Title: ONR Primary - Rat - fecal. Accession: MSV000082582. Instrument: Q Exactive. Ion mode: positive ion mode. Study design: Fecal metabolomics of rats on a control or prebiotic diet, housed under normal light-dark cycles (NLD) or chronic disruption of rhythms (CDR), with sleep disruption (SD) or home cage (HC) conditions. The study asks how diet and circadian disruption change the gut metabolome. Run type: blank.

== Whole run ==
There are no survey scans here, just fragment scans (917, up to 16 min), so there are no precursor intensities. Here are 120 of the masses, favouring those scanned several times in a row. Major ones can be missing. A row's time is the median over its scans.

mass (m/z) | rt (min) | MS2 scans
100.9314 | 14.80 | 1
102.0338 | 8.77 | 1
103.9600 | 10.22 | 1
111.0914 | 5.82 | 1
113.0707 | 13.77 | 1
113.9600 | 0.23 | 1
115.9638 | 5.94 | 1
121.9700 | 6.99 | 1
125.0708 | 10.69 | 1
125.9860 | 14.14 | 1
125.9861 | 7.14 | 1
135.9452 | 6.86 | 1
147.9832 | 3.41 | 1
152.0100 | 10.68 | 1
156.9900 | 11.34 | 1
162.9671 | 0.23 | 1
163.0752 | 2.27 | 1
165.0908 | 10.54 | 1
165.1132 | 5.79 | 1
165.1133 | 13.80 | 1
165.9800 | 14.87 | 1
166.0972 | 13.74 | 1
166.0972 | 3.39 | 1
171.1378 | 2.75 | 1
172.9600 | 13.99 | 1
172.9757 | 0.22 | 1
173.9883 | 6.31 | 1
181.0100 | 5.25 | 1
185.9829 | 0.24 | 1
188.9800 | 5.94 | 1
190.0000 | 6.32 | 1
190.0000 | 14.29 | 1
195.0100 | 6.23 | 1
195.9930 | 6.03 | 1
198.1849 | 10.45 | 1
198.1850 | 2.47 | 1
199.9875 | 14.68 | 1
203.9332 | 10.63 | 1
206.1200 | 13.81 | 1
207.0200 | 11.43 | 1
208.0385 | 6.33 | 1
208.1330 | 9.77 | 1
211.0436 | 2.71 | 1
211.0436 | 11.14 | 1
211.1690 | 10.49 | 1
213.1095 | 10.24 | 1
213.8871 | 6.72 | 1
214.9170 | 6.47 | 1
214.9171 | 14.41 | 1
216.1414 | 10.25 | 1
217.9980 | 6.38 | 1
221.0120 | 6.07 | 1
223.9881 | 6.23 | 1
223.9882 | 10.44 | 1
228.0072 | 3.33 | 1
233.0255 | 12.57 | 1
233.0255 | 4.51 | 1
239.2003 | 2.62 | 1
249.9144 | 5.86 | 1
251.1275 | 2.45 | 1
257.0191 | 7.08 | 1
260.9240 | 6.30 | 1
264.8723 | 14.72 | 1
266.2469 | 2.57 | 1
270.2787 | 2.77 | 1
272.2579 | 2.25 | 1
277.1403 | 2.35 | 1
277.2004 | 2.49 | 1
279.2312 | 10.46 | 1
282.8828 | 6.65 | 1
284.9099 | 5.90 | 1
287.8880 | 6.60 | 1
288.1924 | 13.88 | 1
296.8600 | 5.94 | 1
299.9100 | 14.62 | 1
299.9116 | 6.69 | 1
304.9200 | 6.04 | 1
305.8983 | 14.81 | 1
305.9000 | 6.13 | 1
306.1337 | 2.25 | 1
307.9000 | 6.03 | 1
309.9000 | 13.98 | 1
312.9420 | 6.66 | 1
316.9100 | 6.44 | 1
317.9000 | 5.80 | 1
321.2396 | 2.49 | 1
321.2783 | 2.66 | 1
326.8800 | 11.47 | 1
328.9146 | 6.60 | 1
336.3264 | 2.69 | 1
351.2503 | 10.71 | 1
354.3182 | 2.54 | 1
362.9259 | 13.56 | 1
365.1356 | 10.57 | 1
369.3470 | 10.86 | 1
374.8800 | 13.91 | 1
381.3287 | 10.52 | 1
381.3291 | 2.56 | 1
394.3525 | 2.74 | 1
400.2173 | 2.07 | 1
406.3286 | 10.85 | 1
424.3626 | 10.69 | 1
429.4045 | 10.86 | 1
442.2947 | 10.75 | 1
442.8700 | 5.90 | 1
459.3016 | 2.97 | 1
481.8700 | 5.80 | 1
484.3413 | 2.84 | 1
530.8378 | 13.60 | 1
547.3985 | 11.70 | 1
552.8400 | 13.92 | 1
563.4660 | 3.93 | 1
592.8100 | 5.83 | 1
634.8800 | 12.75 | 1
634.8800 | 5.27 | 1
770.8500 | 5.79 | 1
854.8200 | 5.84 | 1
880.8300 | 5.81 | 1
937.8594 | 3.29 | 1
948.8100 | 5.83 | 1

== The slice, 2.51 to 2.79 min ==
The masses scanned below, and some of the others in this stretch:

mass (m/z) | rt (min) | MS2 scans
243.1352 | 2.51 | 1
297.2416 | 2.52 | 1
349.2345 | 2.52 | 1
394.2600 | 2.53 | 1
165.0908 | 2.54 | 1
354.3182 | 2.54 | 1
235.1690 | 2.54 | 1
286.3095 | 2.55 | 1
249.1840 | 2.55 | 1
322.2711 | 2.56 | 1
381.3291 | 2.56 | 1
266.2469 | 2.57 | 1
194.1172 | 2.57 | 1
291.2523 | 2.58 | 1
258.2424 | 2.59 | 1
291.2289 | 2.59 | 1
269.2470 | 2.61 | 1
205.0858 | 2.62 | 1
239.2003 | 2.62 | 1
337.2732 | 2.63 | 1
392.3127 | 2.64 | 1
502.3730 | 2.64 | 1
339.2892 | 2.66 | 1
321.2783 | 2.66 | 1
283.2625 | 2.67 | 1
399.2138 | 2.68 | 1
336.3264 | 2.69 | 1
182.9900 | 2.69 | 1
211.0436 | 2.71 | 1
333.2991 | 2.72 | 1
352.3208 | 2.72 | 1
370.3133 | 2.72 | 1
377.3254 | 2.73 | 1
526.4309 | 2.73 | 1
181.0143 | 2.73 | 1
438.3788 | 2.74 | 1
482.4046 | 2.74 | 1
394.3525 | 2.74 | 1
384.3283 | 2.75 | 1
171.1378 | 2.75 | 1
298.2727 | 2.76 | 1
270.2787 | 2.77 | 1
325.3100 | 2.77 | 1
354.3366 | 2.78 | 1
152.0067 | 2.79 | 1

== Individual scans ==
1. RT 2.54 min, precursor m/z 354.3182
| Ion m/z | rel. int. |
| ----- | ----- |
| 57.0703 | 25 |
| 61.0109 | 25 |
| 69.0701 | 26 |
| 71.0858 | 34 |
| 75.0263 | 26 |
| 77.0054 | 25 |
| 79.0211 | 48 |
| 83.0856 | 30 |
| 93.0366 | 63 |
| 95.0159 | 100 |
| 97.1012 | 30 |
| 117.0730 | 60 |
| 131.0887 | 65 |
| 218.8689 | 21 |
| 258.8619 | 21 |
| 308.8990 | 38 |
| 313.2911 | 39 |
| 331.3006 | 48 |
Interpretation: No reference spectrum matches. No formula scored well.

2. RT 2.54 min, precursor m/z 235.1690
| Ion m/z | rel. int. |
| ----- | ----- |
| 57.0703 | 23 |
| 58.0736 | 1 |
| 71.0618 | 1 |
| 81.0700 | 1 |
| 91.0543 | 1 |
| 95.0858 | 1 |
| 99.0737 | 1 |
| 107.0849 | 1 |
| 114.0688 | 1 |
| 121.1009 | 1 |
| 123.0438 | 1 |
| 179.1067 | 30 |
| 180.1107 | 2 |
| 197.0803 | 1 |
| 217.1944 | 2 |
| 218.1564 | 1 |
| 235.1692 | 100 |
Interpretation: [M+H]+ of C15H22O2; best candidate, uncertain: 3,5-Ditert-butyl-4-hydroxybenzaldehyde, CC(C)(C)c1cc(C=O)cc(C(C)(C)C)c1O. Estimated probability 0.54.
Possible structures for C15H22O2 [M+H]+ (probability): 3,5-Ditert-butyl-4-hydroxybenzaldehyde, CC(C)(C)c1cc(C=O)cc(C(C)(C)C)c1O 54% | 3,5-Di-tert-butylsalicylaldehyde, CC(C)(C)c1cc(C=O)c(O)c(C(C)(C)C)c1 6% | none of these 40%
Annotated peaks: 235.1692 C15H23O2+ (precursor) | 179.1067 C11H15O2+ | 57.0703 C4H9+

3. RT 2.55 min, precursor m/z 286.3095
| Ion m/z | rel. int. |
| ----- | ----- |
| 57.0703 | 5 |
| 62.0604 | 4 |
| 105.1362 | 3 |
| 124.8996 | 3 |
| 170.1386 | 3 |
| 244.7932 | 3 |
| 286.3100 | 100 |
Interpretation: Best ion formula, uncertain: C18H40NO+.

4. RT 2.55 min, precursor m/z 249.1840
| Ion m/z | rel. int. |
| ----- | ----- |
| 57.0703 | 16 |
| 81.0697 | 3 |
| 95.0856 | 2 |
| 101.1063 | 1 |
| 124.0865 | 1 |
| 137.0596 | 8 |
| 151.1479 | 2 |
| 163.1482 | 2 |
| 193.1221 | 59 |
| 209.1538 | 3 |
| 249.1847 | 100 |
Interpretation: [M+H]+ of C16H24O2; probably 3',5'-Bis(tert-butyl)-4'-hydroxyacetophenone, CC(=O)c1cc(C(C)(C)C)c(O)c(C(C)(C)C)c1 or a near isomer. Estimated probability 0.71.
Possible structures for C16H24O2 [M+H]+ (probability): 3',5'-Bis(tert-butyl)-4'-hydroxyacetophenone, CC(=O)c1cc(C(C)(C)C)c(O)c(C(C)(C)C)c1 47% | 1-(3,5-ditert-butyl-2-hydroxyphenyl)ethanone, CC(=O)c1cc(C(C)(C)C)cc(C(C)(C)C)c1O 3% | 7-tert-butyl-2,2,8-trimethyl-3,4-dihydrochromen-6-ol, Cc1c2c(cc(O)c1C(C)(C)C)CCC(C)(C)O2 3% | none of these 47%
Annotated peaks: 249.1847 C16H25O2+ (precursor) | 209.1538 C13H21O2+ | 193.1221 C12H17O2+ | 137.0596 C8H9O2+ | 81.0697 C6H9+ | 57.0703 C4H9+

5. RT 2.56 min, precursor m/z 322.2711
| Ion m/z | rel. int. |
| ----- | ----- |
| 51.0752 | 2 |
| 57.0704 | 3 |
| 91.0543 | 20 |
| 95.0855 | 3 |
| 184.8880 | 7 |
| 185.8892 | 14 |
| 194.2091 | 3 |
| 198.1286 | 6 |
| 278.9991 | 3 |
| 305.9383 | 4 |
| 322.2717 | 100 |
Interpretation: Best ion formula, uncertain: C18H37NNaO2+. Another ion of the same compound would help confirm this.

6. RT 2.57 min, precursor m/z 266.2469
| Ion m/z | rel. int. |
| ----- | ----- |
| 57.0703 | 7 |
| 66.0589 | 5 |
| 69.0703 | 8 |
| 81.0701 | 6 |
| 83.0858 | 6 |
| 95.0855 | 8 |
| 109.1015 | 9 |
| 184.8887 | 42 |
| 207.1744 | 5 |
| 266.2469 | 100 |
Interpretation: Best ion formula, uncertain: C17H32NO+. This scan alone may not settle the call. Estimated probability 0.90.
Annotated peaks: 266.2469 C17H32NO+ (precursor) | 207.1744 C14H23O+ | 109.1015 C8H13+ | 95.0855 C7H11+ | 83.0858 C6H11+ | 81.0701 C6H9+ | 69.0703 C5H9+ | 57.0703 C4H9+

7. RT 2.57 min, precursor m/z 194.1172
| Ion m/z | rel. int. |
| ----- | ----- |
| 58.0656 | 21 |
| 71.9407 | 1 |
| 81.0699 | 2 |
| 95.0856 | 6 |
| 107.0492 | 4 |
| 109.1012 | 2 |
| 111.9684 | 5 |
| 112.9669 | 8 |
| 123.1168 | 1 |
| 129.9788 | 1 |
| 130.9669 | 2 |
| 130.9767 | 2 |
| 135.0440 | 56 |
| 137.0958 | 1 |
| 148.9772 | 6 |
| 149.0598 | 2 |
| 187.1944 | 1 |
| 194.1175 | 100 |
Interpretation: Likely formula C11H16NO2 ([M]+, ion C11H16NO2+). Estimated probability 0.72.
Possible structures for C11H16NO2 [M]+ (probability): (4-carboxyphenyl)methyl-trimethylazanium, C[N+](C)(C)Cc1ccc(C(=O)O)cc1 32% | none of these 68%
Annotated peaks: 194.1175 C11H16NO2+ (precursor) | 135.0440 C8H7O2+ | 107.0492 C7H7O+ | 95.0856 C7H11+ | 81.0699 C6H9+ | 58.0656 C3H8N+

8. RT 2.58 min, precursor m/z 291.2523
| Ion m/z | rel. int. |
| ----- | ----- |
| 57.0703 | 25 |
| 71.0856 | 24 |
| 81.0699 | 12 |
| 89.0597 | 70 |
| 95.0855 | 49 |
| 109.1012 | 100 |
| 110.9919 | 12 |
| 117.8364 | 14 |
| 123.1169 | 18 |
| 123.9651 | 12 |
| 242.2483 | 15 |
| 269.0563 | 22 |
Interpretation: Best ion formula, uncertain: C16H35O4+. Estimated probability 0.64.
Possible structures for C16H34O4 [M+H]+ (probability): 2-[2-(2-decoxyethoxy)ethoxy]ethanol, CCCCCCCCCCOCCOCCOCCO 9% | 1-[2-(2-hydroxyethoxy)ethoxy]dodecan-2-ol, CCCCCCCCCCC(O)COCCOCCO 4% | none of these 87%
Annotated peaks: 123.1169 C9H15+ | 109.1012 C8H13+ | 95.0855 C7H11+ | 81.0699 C6H9+ | 71.0856 C5H11+ | 57.0703 C4H9+

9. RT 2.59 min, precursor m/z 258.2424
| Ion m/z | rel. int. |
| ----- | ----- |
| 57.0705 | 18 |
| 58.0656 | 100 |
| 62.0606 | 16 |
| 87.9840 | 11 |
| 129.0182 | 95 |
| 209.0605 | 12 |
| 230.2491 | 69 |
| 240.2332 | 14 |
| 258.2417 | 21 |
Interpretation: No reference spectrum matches. No formula scored well. Losses from the precursor: H2O to 240.2332, CO to 230.2491.

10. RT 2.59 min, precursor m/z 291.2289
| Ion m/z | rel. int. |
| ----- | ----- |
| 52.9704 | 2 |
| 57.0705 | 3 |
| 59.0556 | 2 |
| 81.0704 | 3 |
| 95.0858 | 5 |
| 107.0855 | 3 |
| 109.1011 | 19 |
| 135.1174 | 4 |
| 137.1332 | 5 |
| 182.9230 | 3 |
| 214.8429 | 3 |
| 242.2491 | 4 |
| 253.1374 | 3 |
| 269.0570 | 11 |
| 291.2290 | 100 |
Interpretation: Likely formula C17H32O2 ([M+Na]+, ion C17H32NaO2+). Another ion of the same compound would help confirm this. Estimated probability 0.80.
Annotated peaks: 291.2290 C17H32NaO2+ (precursor) | 137.1332 C10H17+ | 135.1174 C10H15+ | 109.1011 C8H13+ | 107.0855 C8H11+ | 95.0858 C7H11+ | 81.0704 C6H9+ | 57.0705 C4H9+

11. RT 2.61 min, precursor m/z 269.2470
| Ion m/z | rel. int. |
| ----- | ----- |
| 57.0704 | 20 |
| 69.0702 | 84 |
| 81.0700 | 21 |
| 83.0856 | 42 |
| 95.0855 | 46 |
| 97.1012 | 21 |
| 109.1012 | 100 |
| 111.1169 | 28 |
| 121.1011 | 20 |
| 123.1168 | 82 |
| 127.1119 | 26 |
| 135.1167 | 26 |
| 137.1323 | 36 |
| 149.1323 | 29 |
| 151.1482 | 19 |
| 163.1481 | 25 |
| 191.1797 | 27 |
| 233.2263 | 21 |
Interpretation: Elutes with scan 10, and the two masses fit one molecule, C17H32O2, as [M+Na]+ there and [M+H]+ here. So this ion is probably C17H33O2+.
Annotated peaks: 191.1797 C14H23+ | 151.1482 C11H19+ | 137.1323 C10H17+ | 135.1167 C10H15+ | 127.1119 C8H15O+ | 123.1168 C9H15+ | 121.1011 C9H13+ | 111.1169 C8H15+ | 109.1012 C8H13+ | 97.1012 C7H13+ | 95.0855 C7H11+ | 83.0856 C6H11+ | 81.0700 C6H9+ | 69.0702 C5H9+ | 57.0704 C4H9+

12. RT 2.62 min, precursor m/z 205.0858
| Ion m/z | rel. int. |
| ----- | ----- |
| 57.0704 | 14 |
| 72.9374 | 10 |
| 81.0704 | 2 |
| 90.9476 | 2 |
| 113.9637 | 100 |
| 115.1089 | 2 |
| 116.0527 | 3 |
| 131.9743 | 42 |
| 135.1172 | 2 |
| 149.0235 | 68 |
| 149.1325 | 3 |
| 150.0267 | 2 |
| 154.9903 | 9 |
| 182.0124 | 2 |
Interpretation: Composition C12H13O3+; not identified further. Some main peaks are unassigned, so the spectrum may be mixed.

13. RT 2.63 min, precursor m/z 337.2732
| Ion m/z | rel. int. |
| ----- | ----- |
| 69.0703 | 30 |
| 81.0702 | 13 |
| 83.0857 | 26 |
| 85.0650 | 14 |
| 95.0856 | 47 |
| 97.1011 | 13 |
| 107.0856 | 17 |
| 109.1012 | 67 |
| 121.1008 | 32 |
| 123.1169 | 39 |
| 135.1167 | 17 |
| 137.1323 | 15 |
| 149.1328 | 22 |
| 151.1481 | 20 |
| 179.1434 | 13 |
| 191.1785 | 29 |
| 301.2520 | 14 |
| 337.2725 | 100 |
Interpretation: Composition C21H37O3+; not identified further. Estimated probability 0.98.
Annotated peaks: 337.2725 C21H37O3+ (precursor) | 301.2520 C21H33O+ | 179.1434 C12H19O+ | 151.1481 C11H19+ | 149.1328 C11H17+ | 137.1323 C10H17+ | 135.1167 C10H15+ | 123.1169 C9H15+ | 121.1008 C9H13+ | 109.1012 C8H13+ | 107.0856 C8H11+ | 97.1011 C7H13+ | 95.0856 C7H11+ | 85.0650 C5H9O+ | 83.0857 C6H11+ | 81.0702 C6H9+ | 69.0703 C5H9+

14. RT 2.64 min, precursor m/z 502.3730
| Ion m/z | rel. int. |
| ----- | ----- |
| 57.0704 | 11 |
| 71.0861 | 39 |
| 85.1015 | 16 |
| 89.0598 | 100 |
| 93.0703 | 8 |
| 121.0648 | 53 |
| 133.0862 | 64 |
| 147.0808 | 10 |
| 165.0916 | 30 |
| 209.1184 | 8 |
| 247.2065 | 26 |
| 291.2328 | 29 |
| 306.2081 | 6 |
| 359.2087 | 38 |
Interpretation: Tentatively CCCCCCCCCc1ccc(OCCOCCOCCOCCOCCOCCO)cc1 or a related isomer (C27H48O7, [M+NH4]+). Estimated probability 0.52. Class: Phenol ethers.
Possible structures for C27H48O7 [M+NH4]+ (probability): CCCCCCCCCc1ccc(OCCOCCOCCOCCOCCOCCO)cc1 41% | CCCCCCC(C)(C)c1ccc(OCCOCCOCCOCCOCCOCCO)cc1 15% | CCCCCCCCCc1ccccc1OCCOCCOCCOCCOCCOCCO 5% | none of these 39%
Annotated peaks: 247.2065 C17H27O+ | 209.1184 C12H17O3+ | 165.0916 C10H13O2+ | 147.0808 C10H11O+ | 121.0648 C8H9O+ | 93.0703 C7H9+ | 85.1015 C6H13+ | 71.0861 C5H11+ | 57.0704 C4H9+

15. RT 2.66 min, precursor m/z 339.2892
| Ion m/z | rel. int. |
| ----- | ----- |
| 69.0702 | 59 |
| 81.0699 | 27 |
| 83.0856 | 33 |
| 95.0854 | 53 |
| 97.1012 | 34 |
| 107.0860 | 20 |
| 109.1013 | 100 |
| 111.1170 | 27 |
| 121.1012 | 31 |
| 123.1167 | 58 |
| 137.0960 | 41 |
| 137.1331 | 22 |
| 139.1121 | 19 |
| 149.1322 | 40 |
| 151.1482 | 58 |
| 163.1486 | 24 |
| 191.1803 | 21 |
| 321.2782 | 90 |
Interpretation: Level 3: related to FA 18:2, with +C3H6O (+58.0419 Da). (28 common, 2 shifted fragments) Formula C21H38O3, [M+H]+. The scaffold is a hypothesis.
Annotated peaks: 321.2782 C21H37O2+ | 163.1486 C12H19+ | 151.1482 C11H19+ | 149.1322 C11H17+ | 139.1121 C9H15O+ | 137.1331 C10H17+ | 137.0960 C9H13O+ | 123.1167 C9H15+ | 121.1012 C9H13+ | 111.1170 C8H15+ | 109.1013 C8H13+ | 107.0860 C8H11+ | 97.1012 C7H13+ | 95.0854 C7H11+ | 83.0856 C6H11+ | 81.0699 C6H9+ | 69.0702 C5H9+

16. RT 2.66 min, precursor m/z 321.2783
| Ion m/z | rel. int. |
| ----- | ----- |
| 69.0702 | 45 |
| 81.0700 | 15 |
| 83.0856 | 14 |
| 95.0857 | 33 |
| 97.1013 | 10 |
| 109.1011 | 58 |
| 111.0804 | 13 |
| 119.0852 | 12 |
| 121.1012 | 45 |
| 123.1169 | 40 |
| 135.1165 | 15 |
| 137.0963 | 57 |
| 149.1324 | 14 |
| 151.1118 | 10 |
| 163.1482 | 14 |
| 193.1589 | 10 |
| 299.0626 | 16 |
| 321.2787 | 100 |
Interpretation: Comes out with scan 15, and the two masses fit one molecule, C21H38O3, as [M+H]+ there and [M+H-H2O]+ here. That would make the ion C21H37O2+.
Annotated peaks: 321.2787 C21H37O2+ (precursor) | 193.1589 C13H21O+ | 163.1482 C12H19+ | 151.1118 C10H15O+ | 149.1324 C11H17+ | 137.0963 C9H13O+ | 135.1165 C10H15+ | 123.1169 C9H15+ | 121.1012 C9H13+ | 119.0852 C9H11+ | 111.0804 C7H11O+ | 109.1011 C8H13+ | 97.1013 C7H13+ | 95.0857 C7H11+ | 83.0856 C6H11+ | 81.0700 C6H9+ | 69.0702 C5H9+

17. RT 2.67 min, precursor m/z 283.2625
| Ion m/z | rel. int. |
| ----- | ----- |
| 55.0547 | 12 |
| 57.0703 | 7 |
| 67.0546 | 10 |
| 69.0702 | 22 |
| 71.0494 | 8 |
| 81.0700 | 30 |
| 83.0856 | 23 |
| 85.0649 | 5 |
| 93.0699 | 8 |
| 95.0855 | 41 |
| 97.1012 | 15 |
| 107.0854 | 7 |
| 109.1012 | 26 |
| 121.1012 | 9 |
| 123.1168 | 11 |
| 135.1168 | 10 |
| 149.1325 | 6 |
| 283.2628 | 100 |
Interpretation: Composition C18H35O2+; not identified further. Estimated probability 1.00.
Annotated peaks: 283.2628 C18H35O2+ (precursor) | 149.1325 C11H17+ | 135.1168 C10H15+ | 123.1168 C9H15+ | 121.1012 C9H13+ | 109.1012 C8H13+ | 107.0854 C8H11+ | 97.1012 C7H13+ | 95.0855 C7H11+ | 93.0699 C7H9+ | 85.0649 C5H9O+ | 83.0856 C6H11+ | 81.0700 C6H9+ | 71.0494 C4H7O+ | 69.0702 C5H9+ | 67.0546 C5H7+ | 57.0703 C4H9+ | 55.0547 C4H7+

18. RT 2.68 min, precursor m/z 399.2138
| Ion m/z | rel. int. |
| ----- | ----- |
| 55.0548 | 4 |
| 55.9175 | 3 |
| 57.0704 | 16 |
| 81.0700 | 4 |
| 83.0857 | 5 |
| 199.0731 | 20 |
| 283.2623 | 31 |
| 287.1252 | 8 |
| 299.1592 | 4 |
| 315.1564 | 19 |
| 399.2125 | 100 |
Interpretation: Likely formula C22H32O5 ([M+Na]+, ion C22H32NaO5+). Estimated probability 0.71.
Annotated peaks: 399.2125 C22H32NaO5+ (precursor) | 315.1564 C17H24NaO4+ | 287.1252 C15H20NaO4+ | 199.0731 C11H12NaO2+ | 83.0857 C6H11+ | 81.0700 C6H9+ | 57.0704 C4H9+ | 55.0548 C4H7+

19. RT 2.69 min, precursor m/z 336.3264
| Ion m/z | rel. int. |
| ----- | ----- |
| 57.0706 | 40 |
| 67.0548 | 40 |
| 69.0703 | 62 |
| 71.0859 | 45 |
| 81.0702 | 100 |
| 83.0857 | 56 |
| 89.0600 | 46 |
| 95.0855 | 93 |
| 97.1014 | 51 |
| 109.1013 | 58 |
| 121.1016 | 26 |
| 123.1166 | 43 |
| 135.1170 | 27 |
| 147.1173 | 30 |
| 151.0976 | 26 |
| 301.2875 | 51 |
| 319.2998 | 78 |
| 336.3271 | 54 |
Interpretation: A weak lead: FA 22:2 amide, C22H41NO, [M+H]+. Estimated probability 0.91.
Annotated peaks: 336.3271 C22H42NO+ (precursor) | 319.2998 C22H39O+ | 147.1173 C11H15+ | 135.1170 C10H15+ | 123.1166 C9H15+ | 121.1016 C9H13+ | 109.1013 C8H13+ | 97.1014 C7H13+ | 95.0855 C7H11+ | 83.0857 C6H11+ | 81.0702 C6H9+ | 71.0859 C5H11+ | 69.0703 C5H9+ | 67.0548 C5H7+ | 57.0706 C4H9+

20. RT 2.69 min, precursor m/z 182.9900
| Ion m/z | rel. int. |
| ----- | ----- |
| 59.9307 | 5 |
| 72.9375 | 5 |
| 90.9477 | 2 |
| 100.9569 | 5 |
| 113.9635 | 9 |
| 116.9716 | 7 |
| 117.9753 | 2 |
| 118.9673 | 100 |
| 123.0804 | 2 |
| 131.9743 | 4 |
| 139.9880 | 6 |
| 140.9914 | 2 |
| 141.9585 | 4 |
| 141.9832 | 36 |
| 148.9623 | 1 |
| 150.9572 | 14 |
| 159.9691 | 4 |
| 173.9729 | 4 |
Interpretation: Reads as inorganic or metal-containing ion. Estimated probability 0.80.

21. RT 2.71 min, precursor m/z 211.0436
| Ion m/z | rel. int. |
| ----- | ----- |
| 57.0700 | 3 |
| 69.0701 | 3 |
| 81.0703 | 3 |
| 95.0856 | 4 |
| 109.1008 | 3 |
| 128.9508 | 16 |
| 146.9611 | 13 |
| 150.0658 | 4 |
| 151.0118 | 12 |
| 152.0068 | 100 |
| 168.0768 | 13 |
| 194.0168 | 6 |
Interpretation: Reads as inorganic or metal-containing ion. This scan alone may not settle the call. Estimated probability 0.78.

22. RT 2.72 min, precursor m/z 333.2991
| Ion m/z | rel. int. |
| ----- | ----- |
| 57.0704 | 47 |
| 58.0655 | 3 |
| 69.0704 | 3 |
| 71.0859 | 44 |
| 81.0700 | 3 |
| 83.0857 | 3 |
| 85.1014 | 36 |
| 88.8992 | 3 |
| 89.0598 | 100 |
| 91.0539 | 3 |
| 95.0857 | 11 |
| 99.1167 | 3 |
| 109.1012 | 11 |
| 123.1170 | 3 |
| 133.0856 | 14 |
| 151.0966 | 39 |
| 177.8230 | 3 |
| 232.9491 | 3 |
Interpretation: Tentatively 2-[2-(2-tridecoxyethoxy)ethoxy]ethanol, CCCCCCCCCCCCCOCCOCCOCCO or a related isomer (C19H40O4, [M+H]+). Estimated probability 0.52.
Possible structures for C19H40O4 [M+H]+ (probability): 2-[2-(2-tridecoxyethoxy)ethoxy]ethanol, CCCCCCCCCCCCCOCCOCCOCCO 46% | 2-[2-[2-(11-methyldodecoxy)ethoxy]ethoxy]ethanol, CC(C)CCCCCCCCCCOCCOCCOCCO 4% | none of these 50%
Annotated peaks: 151.0966 C6H15O4+ | 109.1012 C8H13+ | 95.0857 C7H11+ | 85.1014 C6H13+ | 71.0859 C5H11+ | 57.0704 C4H9+

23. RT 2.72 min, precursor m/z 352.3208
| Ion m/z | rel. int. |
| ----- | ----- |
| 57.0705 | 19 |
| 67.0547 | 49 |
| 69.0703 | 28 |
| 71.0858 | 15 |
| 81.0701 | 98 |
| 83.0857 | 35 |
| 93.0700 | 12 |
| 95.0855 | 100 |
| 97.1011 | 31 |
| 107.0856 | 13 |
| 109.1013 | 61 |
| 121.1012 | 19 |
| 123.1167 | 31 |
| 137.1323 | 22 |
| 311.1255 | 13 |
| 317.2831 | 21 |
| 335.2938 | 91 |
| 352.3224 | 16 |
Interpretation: A weak lead: FA 22:3, C22H38O2, [M+NH4]+. Estimated probability 0.50.
Annotated peaks: 352.3224 C22H42NO2+ (precursor) | 335.2938 C22H39O2+ | 317.2831 C22H37O+ | 137.1323 C10H17+ | 123.1167 C9H15+ | 121.1012 C9H13+ | 109.1013 C8H13+ | 107.0856 C8H11+ | 97.1011 C7H13+ | 95.0855 C7H11+ | 93.0700 C7H9+ | 83.0857 C6H11+ | 81.0701 C6H9+ | 71.0858 C5H11+ | 69.0703 C5H9+ | 67.0547 C5H7+ | 57.0705 C4H9+

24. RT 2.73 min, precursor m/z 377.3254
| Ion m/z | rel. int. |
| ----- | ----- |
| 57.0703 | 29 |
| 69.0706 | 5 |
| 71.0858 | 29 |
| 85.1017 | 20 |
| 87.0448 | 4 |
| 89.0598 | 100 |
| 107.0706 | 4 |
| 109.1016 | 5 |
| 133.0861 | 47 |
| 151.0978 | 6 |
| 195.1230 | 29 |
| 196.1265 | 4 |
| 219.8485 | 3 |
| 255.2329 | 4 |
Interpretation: Tentatively 2-[2-[2-(2-tridecoxyethoxy)ethoxy]ethoxy]ethanol, CCCCCCCCCCCCCOCCOCCOCCOCCO or a related isomer (C21H44O5, [M+H]+). Estimated probability 0.52.
Possible structures for C21H44O5 [M+H]+ (probability): 2-[2-[2-(2-tridecoxyethoxy)ethoxy]ethoxy]ethanol, CCCCCCCCCCCCCOCCOCCOCCOCCO 35% | none of these 65%
Annotated peaks: 195.1230 C8H19O5+ | 109.1016 C8H13+ | 87.0448 C4H7O2+ | 85.1017 C6H13+ | 71.0858 C5H11+ | 69.0706 C5H9+ | 57.0703 C4H9+

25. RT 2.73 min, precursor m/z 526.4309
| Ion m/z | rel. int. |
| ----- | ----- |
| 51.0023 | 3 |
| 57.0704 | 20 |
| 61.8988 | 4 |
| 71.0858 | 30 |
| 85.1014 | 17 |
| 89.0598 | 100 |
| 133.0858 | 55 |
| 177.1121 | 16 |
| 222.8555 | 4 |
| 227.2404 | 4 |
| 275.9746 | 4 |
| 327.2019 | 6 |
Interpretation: [M+NH4]+ of C27H56O8; probably CCCCCCCCCCCCCOCCOCCOCCOCCOCCOCCOCCO or a near isomer. Estimated probability 0.70. Class: Organooxygen compounds.
Annotated peaks: 327.2019 C14H31O8+ | 85.1014 C6H13+ | 71.0858 C5H11+ | 57.0704 C4H9+

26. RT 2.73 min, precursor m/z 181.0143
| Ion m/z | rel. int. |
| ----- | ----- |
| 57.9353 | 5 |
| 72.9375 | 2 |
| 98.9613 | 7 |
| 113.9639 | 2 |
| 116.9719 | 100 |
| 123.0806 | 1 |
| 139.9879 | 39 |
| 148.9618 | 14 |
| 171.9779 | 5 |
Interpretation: Reads as inorganic or metal-containing ion. Estimated probability 0.80.

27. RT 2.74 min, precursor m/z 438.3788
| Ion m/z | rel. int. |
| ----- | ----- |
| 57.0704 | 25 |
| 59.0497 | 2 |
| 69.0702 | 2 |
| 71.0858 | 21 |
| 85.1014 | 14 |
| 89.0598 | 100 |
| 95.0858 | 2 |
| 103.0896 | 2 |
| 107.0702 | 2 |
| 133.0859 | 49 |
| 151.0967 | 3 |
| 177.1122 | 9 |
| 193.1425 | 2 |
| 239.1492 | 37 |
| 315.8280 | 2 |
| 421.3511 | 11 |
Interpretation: Likely formula C23H48O6 ([M+NH4]+, ion C23H52NO6+). Estimated probability 0.98.
Annotated peaks: 421.3511 C23H49O6+ | 239.1492 C10H23O6+ | 85.1014 C6H13+ | 71.0858 C5H11+ | 57.0704 C4H9+

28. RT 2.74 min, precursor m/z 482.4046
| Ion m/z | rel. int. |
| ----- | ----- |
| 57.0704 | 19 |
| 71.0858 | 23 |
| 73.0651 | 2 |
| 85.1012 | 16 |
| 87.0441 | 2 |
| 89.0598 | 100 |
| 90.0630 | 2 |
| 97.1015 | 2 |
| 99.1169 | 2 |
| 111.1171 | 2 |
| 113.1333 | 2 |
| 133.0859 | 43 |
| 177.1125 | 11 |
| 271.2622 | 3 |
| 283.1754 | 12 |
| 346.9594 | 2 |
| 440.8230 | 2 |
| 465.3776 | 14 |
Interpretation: Likely formula C25H52O7 ([M+NH4]+, ion C25H56NO7+). Estimated probability 0.99.
Annotated peaks: 465.3776 C25H53O7+ | 283.1754 C12H27O7+ | 85.1012 C6H13+ | 71.0858 C5H11+ | 57.0704 C4H9+

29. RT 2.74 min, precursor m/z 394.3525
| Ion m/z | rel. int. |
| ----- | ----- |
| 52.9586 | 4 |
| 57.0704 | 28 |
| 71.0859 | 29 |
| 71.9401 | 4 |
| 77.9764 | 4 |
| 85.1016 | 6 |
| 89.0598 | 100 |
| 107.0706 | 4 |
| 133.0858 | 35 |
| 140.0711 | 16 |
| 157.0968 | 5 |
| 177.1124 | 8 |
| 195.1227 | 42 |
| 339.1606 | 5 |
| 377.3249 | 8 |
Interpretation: Comes out with scan 24, and together they fit one molecule, C21H44O5, as [M+H]+ there and [M+NH4]+ here. The ion is then C21H48NO5+.
Annotated peaks: 377.3249 C21H45O5+ | 195.1227 C8H19O5+ | 107.0706 C4H11O3+ | 85.1016 C6H13+ | 71.0859 C5H11+ | 57.0704 C4H9+

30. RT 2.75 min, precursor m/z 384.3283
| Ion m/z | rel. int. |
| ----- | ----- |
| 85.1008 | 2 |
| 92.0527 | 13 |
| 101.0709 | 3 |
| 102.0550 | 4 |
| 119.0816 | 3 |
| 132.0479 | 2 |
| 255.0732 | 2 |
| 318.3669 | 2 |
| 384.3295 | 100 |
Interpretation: Best ion formula, uncertain: C23H46NOS+. This scan alone may not settle the call. Estimated probability 0.68.
Annotated peaks: 384.3295 C23H46NOS+ (precursor) | 132.0479 C5H10NOS+ | 92.0527 C3H10NS+ | 85.1008 C6H13+

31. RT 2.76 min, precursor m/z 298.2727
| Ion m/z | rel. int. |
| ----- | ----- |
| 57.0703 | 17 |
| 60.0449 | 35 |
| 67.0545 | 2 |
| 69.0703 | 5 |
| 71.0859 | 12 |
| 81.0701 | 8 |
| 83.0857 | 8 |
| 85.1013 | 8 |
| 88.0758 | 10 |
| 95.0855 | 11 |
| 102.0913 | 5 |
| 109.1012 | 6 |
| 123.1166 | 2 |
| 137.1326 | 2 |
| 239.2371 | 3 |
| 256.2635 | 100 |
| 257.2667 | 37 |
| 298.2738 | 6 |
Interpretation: Best ion formula, uncertain: C18H36NO2+. Estimated probability 0.69.
Possible structures for C18H35NO2 [M+H]+ (probability): N-acetylhexadecanamide, CCCCCCCCCCCCCCCC(=O)NC(C)=O 17% | none of these 83%
Annotated peaks: 298.2738 C18H36NO2+ (precursor) | 256.2635 C16H34NO+ | 109.1012 C8H13+ | 102.0913 C5H12NO+ | 95.0855 C7H11+ | 88.0758 C4H10NO+ | 85.1013 C6H13+ | 83.0857 C6H11+ | 81.0701 C6H9+ | 71.0859 C5H11+ | 69.0703 C5H9+ | 60.0449 C2H6NO+ | 57.0703 C4H9+

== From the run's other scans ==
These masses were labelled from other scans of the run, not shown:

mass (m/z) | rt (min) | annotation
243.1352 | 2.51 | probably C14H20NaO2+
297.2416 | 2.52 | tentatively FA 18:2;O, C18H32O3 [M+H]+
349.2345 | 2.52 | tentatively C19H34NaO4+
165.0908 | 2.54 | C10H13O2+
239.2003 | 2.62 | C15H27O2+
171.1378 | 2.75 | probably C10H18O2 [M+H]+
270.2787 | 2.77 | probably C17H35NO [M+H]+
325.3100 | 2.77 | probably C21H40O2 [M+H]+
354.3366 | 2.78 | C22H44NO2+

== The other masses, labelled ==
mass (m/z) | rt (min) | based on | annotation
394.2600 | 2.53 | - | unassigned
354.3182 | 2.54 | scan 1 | unassigned
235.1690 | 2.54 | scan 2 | tentatively 3,5-Ditert-butyl-4-hydroxybenzaldehyde, C15H22O2 [M+H]+, usually a lab contaminant
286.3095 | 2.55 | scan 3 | tentatively C18H40NO+
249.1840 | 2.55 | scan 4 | likely 3',5'-Bis(tert-butyl)-4'-hydroxyacetophenone or an isomer, C16H24O2 [M+H]+, usually a lab contaminant
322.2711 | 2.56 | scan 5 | tentatively C18H37NNaO2+
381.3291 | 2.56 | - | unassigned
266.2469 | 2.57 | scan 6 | tentatively C17H32NO+
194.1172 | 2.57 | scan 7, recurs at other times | probably C11H16NO2 [M]+ (perhaps background, or a peak's tail)
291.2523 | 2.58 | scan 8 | tentatively C16H35O4+
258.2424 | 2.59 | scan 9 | unassigned
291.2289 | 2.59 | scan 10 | probably C17H32O2 [M+Na]+
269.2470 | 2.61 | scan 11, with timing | probably [M+H]+ of the molecule that gives 291.2289 (C17H32O2)
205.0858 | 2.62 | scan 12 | probably C12H13O3+ (the spectrum may be mixed)
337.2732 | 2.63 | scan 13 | C21H37O3+
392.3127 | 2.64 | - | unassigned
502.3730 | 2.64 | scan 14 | tentatively CCCCCCCCCc1ccc(OCCOCCOCCOCCOCCOCCO)cc1 or an isomer, C27H48O7 [M+NH4]+, usually a lab contaminant
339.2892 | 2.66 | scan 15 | probably C21H38O3 [M+H]+
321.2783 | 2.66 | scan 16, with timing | probably [M+H-H2O]+ of the molecule that gives 339.2892 (C21H38O3)
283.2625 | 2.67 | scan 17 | C18H35O2+
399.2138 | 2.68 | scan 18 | probably C22H32O5 [M+Na]+
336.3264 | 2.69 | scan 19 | tentatively FA 22:2 amide, C22H41NO [M+H]+, usually a lab contaminant
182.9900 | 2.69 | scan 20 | probably an inorganic or metal-containing ion
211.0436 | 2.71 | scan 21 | probably an inorganic or metal-containing ion
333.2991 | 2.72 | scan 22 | tentatively 2-[2-(2-tridecoxyethoxy)ethoxy]ethanol or an isomer, C19H40O4 [M+H]+, usually a lab contaminant
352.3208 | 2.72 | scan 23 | tentatively FA 22:3, C22H38O2 [M+NH4]+
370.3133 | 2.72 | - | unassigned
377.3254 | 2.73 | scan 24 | tentatively 2-[2-[2-(2-tridecoxyethoxy)ethoxy]ethoxy]ethanol or an isomer, C21H44O5 [M+H]+, usually a lab contaminant
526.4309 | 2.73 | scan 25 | likely CCCCCCCCCCCCCOCCOCCOCCOCCOCCOCCOCCO or an isomer, C27H56O8 [M+NH4]+, usually a lab contaminant
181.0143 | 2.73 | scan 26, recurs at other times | probably an inorganic or metal-containing ion (perhaps background, or a peak's tail)
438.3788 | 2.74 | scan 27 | probably C23H48O6 [M+NH4]+
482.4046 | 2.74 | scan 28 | probably C25H52O7 [M+NH4]+
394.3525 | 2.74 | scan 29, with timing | probably [M+NH4]+ of the molecule that gives 377.3254 (C21H44O5), usually a lab contaminant
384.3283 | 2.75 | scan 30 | tentatively C23H46NOS+
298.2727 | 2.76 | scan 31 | tentatively C18H36NO2+
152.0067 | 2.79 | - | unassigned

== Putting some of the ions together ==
- At 2.59 min, 2 masses probably come from one molecule, C17H32O2: 291.2289 [M+Na]+ and 269.2470 [M+H]+.
- At 2.66 min, 2 masses probably come from one molecule, C21H38O3: 339.2892 [M+H]+ and 321.2783 [M+H-H2O]+.
- At 2.73 min, 2 masses probably come from one molecule, tentatively 2-[2-[2-(2-tridecoxyethoxy)ethoxy]ethoxy]ethanol or an isomer (C21H44O5), usually a lab contaminant: 377.3254 [M+H]+ and 394.3525 [M+NH4]+.